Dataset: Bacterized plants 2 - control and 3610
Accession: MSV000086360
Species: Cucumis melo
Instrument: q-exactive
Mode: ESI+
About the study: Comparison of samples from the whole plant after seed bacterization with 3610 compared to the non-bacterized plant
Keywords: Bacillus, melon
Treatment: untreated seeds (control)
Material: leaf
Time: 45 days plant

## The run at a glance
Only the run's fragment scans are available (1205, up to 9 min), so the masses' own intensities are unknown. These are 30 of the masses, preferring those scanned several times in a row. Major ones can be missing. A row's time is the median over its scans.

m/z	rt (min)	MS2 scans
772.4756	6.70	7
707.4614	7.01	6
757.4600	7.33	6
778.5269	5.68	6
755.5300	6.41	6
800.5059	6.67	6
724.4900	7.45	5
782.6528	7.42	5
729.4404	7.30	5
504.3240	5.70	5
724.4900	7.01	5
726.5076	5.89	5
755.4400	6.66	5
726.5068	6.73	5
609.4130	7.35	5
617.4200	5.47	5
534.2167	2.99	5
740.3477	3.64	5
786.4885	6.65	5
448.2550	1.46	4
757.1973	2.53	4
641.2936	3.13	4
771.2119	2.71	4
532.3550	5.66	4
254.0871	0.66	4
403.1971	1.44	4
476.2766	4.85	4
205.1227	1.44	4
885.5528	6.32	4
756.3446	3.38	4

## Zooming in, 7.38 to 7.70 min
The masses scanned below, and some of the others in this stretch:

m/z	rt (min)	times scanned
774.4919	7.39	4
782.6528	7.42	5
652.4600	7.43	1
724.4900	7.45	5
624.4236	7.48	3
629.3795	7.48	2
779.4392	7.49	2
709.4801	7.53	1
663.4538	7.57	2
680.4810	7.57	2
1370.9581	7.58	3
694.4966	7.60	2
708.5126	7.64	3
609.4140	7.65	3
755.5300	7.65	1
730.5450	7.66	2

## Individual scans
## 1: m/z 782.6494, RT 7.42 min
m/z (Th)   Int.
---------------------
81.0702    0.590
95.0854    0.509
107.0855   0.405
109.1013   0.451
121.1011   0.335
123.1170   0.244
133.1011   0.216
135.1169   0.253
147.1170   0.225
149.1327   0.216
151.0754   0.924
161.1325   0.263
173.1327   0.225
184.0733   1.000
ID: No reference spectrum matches. No formula scored well. By mass alone: 173.1327 C13H17+, 161.1325 C12H17+, 149.1327 C11H17+, 147.1170 C11H15+, 135.1169 C10H15+, 133.1011 C10H13+, 123.1170 C9H15+, 121.1011 C9H13+, 109.1013 C8H13+, 107.0855 C8H11+, 95.0854 C7H11+, 81.0702 C6H9+.

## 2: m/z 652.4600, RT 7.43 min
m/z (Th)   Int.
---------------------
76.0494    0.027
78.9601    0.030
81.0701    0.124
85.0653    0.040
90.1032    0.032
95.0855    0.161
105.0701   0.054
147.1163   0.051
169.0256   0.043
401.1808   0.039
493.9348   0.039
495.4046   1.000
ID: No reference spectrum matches. No formula scored well. By mass alone: 147.1163 C11H15+, 105.0701 C8H9+, 95.0855 C7H11+, 81.0701 C6H9+.

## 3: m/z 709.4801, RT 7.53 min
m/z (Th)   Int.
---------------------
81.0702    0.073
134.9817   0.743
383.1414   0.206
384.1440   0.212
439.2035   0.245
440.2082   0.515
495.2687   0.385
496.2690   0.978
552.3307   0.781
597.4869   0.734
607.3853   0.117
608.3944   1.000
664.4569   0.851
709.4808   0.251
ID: C38H71NaO8P+; most likely C38H71O8P as [M+Na]+. No structure assigned. Much of the strong signal is not assigned to this ion.

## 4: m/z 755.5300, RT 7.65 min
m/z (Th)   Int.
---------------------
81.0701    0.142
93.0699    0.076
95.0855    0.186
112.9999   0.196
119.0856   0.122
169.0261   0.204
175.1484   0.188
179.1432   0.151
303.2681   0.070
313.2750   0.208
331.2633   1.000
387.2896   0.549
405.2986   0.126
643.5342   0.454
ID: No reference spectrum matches. No formula scored well. By mass alone: 119.0856 C9H11+, 95.0855 C7H11+, 93.0699 C7H9+, 81.0701 C6H9+.

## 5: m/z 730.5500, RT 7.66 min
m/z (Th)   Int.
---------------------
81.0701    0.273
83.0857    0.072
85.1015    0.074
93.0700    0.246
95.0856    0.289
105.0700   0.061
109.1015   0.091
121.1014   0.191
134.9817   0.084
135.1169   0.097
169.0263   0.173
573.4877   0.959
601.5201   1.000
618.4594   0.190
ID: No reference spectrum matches. No formula scored well. By mass alone: 135.1169 C10H15+, 121.1014 C9H13+, 109.1015 C8H13+, 105.0700 C8H9+, 95.0856 C7H11+, 93.0700 C7H9+, 85.1015 C6H13+, 83.0857 C6H11+, 81.0701 C6H9+.

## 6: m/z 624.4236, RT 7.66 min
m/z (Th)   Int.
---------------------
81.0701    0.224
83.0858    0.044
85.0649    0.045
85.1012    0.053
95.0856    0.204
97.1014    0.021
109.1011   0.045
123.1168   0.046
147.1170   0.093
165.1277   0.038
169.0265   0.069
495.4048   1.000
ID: Tentative composition C31H63NO9P+.
Peak formulas, by exact mass:
81.0701 C6H9+
83.0858 C6H11+
85.0649 C5H9O+
85.1012 C6H13+
95.0856 C7H11+
109.1011 C8H13+
123.1168 C9H15+
147.1170 C11H15+
169.0265 C4H10O5P+
495.4048 C30H55O5+

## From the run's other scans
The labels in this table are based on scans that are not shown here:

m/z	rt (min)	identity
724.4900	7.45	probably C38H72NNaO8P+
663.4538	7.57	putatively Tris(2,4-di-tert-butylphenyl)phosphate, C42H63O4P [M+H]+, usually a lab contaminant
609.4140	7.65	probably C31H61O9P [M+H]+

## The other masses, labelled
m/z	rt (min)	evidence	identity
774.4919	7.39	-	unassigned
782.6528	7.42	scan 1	unassigned
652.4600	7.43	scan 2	unassigned
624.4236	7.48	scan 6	tentatively C31H63NO9P+
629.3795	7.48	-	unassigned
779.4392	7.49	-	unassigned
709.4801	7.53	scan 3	probably C38H71O8P [M+Na]+ (the spectrum may be mixed)
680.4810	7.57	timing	probably [M+NH4]+ of the molecule that gives 663.4538 (putatively Tris(2,4-di-tert-butylphenyl)phosphate), usually a lab contaminant
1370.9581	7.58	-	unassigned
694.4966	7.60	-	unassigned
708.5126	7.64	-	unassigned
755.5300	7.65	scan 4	unassigned
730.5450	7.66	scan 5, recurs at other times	unassigned (perhaps background, or a peak's tail)

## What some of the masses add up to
- At 7.57 min, 2 masses probably come from one molecule, putatively Tris(2,4-di-tert-butylphenyl)phosphate (C42H63O4P), usually a lab contaminant: 663.4538 [M+H]+ and 680.4810 [M+NH4]+.